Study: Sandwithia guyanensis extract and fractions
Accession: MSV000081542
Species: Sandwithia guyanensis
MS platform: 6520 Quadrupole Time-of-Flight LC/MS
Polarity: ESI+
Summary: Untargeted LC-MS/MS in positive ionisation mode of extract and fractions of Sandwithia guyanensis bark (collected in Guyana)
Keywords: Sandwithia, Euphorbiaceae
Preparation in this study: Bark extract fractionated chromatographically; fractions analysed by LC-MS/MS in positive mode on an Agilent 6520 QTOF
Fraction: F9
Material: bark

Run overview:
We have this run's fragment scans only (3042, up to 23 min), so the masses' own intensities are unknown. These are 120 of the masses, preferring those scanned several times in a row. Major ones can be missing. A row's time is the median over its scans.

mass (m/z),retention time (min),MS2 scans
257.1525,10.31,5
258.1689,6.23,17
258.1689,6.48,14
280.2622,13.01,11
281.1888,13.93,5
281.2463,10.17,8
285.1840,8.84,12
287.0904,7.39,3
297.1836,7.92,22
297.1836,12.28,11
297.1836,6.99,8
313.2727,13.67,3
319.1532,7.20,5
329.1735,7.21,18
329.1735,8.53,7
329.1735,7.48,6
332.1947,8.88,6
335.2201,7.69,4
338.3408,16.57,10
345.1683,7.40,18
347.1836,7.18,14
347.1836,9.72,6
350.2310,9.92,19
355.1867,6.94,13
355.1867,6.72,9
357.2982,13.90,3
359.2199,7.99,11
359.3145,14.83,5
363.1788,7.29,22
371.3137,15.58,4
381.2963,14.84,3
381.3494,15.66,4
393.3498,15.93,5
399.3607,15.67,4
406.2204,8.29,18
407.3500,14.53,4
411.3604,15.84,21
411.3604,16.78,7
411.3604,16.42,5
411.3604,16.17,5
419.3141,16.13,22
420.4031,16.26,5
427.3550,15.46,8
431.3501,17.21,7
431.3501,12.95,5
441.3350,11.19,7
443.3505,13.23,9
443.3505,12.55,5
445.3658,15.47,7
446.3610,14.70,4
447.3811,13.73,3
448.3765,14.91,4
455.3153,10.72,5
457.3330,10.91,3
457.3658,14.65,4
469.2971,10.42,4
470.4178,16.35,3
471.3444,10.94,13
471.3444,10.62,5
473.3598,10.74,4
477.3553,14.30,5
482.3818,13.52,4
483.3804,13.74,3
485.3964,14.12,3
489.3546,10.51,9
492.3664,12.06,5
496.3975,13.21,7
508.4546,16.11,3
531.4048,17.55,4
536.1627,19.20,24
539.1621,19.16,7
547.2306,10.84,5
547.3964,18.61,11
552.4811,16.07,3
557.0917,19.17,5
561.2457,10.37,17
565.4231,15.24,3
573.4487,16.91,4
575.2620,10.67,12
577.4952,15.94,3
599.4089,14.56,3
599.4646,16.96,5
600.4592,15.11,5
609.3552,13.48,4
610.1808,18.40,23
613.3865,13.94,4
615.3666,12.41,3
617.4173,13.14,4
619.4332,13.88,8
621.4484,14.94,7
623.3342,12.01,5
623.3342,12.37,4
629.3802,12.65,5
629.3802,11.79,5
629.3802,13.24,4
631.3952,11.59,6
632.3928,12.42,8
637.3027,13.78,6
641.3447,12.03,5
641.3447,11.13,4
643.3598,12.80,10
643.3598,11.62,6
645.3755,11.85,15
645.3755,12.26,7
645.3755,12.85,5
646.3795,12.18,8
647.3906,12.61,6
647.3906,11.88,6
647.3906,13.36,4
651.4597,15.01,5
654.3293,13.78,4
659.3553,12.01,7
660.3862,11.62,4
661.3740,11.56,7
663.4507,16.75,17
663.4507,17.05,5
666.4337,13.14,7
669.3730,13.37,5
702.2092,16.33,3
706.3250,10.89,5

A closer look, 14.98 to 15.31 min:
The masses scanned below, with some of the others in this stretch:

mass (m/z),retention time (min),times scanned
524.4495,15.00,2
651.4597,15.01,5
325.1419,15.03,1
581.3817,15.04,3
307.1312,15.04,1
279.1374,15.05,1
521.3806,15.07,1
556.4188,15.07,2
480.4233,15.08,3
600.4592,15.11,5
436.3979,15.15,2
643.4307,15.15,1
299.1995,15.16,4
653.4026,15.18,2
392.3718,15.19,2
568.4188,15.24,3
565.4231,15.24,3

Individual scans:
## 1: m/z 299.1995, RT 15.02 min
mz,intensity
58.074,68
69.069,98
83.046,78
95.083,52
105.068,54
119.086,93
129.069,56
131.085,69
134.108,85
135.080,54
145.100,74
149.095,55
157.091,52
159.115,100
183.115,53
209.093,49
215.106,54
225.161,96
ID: Best ion formula, uncertain: C20H27O2+.

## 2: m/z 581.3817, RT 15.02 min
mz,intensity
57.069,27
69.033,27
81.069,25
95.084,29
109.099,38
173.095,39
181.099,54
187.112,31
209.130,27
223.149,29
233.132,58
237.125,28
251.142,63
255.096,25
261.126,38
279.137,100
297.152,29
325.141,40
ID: By mass alone: 81.069 C6H9+, 69.033 C4H5O+. No formula scored well. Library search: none.

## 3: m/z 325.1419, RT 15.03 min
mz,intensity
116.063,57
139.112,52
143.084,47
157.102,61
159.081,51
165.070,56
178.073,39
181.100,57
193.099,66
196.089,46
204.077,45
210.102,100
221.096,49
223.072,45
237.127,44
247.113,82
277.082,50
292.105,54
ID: Best ion formula, uncertain: C20H21O4+.

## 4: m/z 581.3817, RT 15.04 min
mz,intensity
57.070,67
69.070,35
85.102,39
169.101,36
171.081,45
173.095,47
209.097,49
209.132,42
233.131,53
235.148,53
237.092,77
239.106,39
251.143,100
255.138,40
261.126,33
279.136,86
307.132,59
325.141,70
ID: Best ion formula, uncertain: C36H53O6+. (p = 0.72).
Peaks:
307.132 = C20H19O3+
255.138 = C17H19O2+
251.143 = C18H19O+
239.106 = C16H15O2+
237.092 = C16H13O2+
235.148 = C18H19+
209.132 = C16H17+
171.081 = C12H11O+
169.101 = C13H13+
85.102 = C6H13+
69.070 = C5H9+
57.070 = C4H9+

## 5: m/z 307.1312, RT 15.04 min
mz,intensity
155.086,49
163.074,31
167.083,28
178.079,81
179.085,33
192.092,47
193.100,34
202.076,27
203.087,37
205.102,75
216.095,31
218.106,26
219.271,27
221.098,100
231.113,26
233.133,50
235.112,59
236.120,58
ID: Best ion formula, uncertain: C20H19O3+. (p = 0.81).
Peaks:
236.120 = C17H16O+•
235.112 = C17H15O+ (C3H4O2 lost)
233.133 = C18H17+ (C2H2O3 lost)
205.102 = C16H13+ (C4H6O3 lost)
193.100 = C15H13+ (C5H6O3 lost)
179.085 = C14H11+ (C6H8O3 lost)
178.079 = C14H10+•
155.086 = C12H11+ (C8H8O3 lost)

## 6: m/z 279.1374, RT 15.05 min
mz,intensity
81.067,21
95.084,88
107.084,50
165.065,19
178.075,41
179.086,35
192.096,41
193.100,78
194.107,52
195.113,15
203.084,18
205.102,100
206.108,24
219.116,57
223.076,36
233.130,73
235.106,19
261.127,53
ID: Best ion formula, uncertain: C19H19O2+.

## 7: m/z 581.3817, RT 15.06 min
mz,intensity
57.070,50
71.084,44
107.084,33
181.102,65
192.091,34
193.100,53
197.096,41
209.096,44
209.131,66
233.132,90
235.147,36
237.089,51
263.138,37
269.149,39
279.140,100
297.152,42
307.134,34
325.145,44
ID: Best ion formula, uncertain: C36H53O6+. This scan alone may not settle the call.

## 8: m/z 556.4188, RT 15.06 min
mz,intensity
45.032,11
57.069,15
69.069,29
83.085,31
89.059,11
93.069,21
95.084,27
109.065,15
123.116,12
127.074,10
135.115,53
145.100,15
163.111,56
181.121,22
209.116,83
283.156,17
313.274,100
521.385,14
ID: Best ion formula, uncertain: C31H58NO7+. (p = 0.81).
Peaks:
521.385 = C31H53O6+ (H2O + NH3 lost)
313.274 = C19H37O3+
283.156 = C18H21NO2+•
163.111 = C11H15O+
123.116 = C9H15+
109.065 = C7H9O+
83.085 = C6H11+
69.069 = C5H9+
57.069 = C4H9+

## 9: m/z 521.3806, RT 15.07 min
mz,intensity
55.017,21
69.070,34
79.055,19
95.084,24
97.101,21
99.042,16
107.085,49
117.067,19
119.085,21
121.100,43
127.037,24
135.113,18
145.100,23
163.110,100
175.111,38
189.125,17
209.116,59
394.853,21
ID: Best ion formula, uncertain: C31H53O6+.

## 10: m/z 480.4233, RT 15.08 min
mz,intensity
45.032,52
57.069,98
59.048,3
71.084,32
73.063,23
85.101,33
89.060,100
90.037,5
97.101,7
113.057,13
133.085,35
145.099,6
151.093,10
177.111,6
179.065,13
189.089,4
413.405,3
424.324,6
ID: By mass alone: 97.101 C7H13+, 89.060 C4H9O2+, 85.101 C6H13+. Commonly read as 89.060 (polyethylene glycol unit), though other structures fit. No formula scored well. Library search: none.

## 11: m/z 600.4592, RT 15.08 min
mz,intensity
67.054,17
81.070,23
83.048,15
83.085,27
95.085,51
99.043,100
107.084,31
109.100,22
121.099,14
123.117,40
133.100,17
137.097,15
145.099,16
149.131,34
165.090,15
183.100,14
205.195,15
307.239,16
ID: Best ion formula, uncertain: C37H62NO5+.

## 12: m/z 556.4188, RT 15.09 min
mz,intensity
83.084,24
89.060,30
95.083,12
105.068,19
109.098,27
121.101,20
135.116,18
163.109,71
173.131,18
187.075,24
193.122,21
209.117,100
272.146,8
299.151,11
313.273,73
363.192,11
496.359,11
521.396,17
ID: Best ion formula, uncertain: C31H58NO7+. (p = 0.59).
Peaks:
313.273 = C19H37O3+
209.117 = C12H17O3+
193.122 = C12H17O2+
187.075 = C12H11O2+
121.101 = C9H13+

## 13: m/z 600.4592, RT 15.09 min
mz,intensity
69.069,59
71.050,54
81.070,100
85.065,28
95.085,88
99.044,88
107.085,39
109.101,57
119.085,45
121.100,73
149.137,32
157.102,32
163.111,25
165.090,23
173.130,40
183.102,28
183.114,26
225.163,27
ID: By mass alone: 157.102 C12H13+, 119.085 C9H11+, 109.101 C8H13+, 107.085 C8H11+, 99.044 C5H7O2+, 95.085 C7H11+, 85.065 C5H9O+, 81.070 C6H9+, 71.050 C4H7O+, 69.069 C5H9+. No formula scored well. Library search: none.

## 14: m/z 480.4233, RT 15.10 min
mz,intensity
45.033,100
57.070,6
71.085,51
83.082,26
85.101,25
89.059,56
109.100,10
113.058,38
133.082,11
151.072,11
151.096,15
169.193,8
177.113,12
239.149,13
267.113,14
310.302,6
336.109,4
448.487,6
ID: By mass alone: 85.101 C6H13+, 71.085 C5H11+, 57.070 C4H9+, 45.033 C2H5O+. No formula scored well. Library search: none.

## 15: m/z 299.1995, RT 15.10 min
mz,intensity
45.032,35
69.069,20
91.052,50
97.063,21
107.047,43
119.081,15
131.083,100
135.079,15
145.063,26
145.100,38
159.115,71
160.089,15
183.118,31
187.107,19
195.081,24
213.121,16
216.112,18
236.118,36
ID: Best ion formula, uncertain: C20H27O2+. Some main peaks are unassigned, so the spectrum may be mixed.

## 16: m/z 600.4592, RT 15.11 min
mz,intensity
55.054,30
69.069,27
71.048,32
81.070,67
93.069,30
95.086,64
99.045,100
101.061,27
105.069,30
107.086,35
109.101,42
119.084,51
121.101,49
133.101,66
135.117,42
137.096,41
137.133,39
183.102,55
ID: By mass alone: 137.096 C9H13O+, 135.117 C10H15+, 133.101 C10H13+, 121.101 C9H13+, 109.101 C8H13+, 107.086 C8H11+, 99.045 C5H7O2+, 95.086 C7H11+, 93.069 C7H9+, 81.070 C6H9+, 69.069 C5H9+, 55.054 C4H7+. No formula scored well. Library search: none.

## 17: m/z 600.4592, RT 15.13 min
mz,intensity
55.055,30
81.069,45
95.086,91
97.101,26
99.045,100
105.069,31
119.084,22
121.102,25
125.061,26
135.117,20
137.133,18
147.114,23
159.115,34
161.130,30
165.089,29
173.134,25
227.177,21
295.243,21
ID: Best ion formula, uncertain: C37H62NO5+. (p = 0.57).
Peaks:
295.243 = C22H31+
137.133 = C10H17+
135.117 = C10H15+
125.061 = C7H9O2+
121.102 = C9H13+
105.069 = C8H9+
99.045 = C5H7O2+
97.101 = C7H13+
95.086 = C7H11+
81.069 = C6H9+
55.055 = C4H7+

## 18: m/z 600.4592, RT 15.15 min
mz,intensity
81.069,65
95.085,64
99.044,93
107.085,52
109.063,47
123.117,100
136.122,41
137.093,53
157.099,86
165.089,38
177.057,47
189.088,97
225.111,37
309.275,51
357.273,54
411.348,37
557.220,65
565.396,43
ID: By mass alone: 123.117 C9H15+, 107.085 C8H11+, 99.044 C5H7O2+, 95.085 C7H11+. No formula scored well. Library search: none.

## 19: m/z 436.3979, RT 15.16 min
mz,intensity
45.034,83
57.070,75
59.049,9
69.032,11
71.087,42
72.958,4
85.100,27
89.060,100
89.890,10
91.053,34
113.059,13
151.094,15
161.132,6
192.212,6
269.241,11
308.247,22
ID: By mass alone: 161.132 C12H17+, 89.060 C4H9O2+, 59.049 C3H7O+, 57.070 C4H9+, 45.034 C2H5O+. Commonly read as 89.060 (polyethylene glycol unit), though other structures fit. No formula scored well. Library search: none.

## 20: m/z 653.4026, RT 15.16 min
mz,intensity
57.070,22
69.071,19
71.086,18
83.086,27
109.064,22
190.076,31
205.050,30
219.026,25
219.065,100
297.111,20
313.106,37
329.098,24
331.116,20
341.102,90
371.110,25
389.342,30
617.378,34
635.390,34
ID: By mass alone: 83.086 C6H11+, 71.086 C5H11+, 57.070 C4H9+. No formula scored well. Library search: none.

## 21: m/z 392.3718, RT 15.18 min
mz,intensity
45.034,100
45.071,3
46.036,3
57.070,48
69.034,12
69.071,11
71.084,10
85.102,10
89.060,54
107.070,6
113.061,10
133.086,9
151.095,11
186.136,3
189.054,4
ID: Likely formula C22H46O4 ([M+NH4]+, ion C22H50NO4+). (p = 0.87).
Peaks:
113.061 = C6H9O2+
107.070 = C4H11O3+
85.102 = C6H13+
69.034 = C4H5O+
57.070 = C4H9+
45.034 = C2H5O+
Ranked candidates for C22H46O4 [M+NH4]+:
2-[2-(2-hexadecoxyethoxy)ethoxy]ethanol, CCCCCCCCCCCCCCCCOCCOCCOCCO, p=0.49
1-[2-[2-(2-hexoxyethoxy)ethoxy]ethoxy]decane, CCCCCCCCCCOCCOCCOCCOCCCCCC, p=0.03
1-[2-[2-(2-butoxyethoxy)ethoxy]ethoxy]dodecane, CCCCCCCCCCCCOCCOCCOCCOCCCC, p=0.03
none of these, p=0.45

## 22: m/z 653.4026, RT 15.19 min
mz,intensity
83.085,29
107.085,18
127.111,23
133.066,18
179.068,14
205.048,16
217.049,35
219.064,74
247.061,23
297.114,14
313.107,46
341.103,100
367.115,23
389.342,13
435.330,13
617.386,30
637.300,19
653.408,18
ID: Neutral losses: 2 H2O to 617.386. By mass alone: 107.085 C8H11+, 83.085 C6H11+. No formula scored well. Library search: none.

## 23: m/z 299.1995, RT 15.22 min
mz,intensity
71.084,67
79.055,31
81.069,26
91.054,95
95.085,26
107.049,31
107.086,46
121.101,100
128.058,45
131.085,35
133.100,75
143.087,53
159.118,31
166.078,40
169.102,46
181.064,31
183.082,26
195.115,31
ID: Composition C20H27O2+; not identified further. (p = 1.00).
Peaks:
169.102 = C13H13+ (C7H14O2 lost)
166.078 = C13H10+•
159.118 = C12H15+ (C8H12O2 lost)
133.100 = C10H13+ (C10H14O2 lost)
131.085 = C10H11+ (C10H16O2 lost)
121.101 = C9H13+ (C11H14O2 lost)
107.086 = C8H11+ (C12H16O2 lost)
107.049 = C7H7O+ (C13H20O lost)
95.085 = C7H11+
91.054 = C7H7+
81.069 = C6H9+

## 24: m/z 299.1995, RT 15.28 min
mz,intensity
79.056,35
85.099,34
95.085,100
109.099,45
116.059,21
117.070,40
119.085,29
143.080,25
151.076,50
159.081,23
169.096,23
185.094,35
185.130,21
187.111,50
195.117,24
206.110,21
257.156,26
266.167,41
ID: Composition C20H27O2+; not identified further. (p = 0.97).
Peaks:
266.167 = C19H22O+•
195.117 = C15H15+ (C5H12O2 lost)
187.111 = C13H15O+ (C7H12O lost)
159.081 = C11H11O+ (C9H16O lost)
151.076 = C9H11O2+ (C11H16 lost)
119.085 = C9H11+ (C11H16O2 lost)
117.070 = C9H9+ (C11H18O2 lost)
95.085 = C7H11+

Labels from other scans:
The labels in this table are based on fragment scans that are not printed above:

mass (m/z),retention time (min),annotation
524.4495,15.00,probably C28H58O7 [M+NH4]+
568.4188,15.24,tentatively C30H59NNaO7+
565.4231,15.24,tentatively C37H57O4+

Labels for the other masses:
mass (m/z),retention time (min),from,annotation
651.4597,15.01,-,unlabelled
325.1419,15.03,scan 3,tentatively C20H21O4+
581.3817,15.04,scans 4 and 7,tentatively C36H53O6+
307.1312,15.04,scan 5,tentatively C20H19O3+
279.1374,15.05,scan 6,tentatively C19H19O2+
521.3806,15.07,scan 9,tentatively C31H53O6+
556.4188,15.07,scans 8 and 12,tentatively C31H58NO7+
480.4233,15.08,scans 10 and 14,unlabelled
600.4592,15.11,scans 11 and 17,tentatively C37H62NO5+
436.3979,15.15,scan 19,unlabelled
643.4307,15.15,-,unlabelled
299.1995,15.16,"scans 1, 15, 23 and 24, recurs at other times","tentatively C20H27O2+ (perhaps background, or a peak's tail)"
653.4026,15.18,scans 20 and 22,unlabelled
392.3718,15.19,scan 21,probably C22H46O4 [M+NH4]+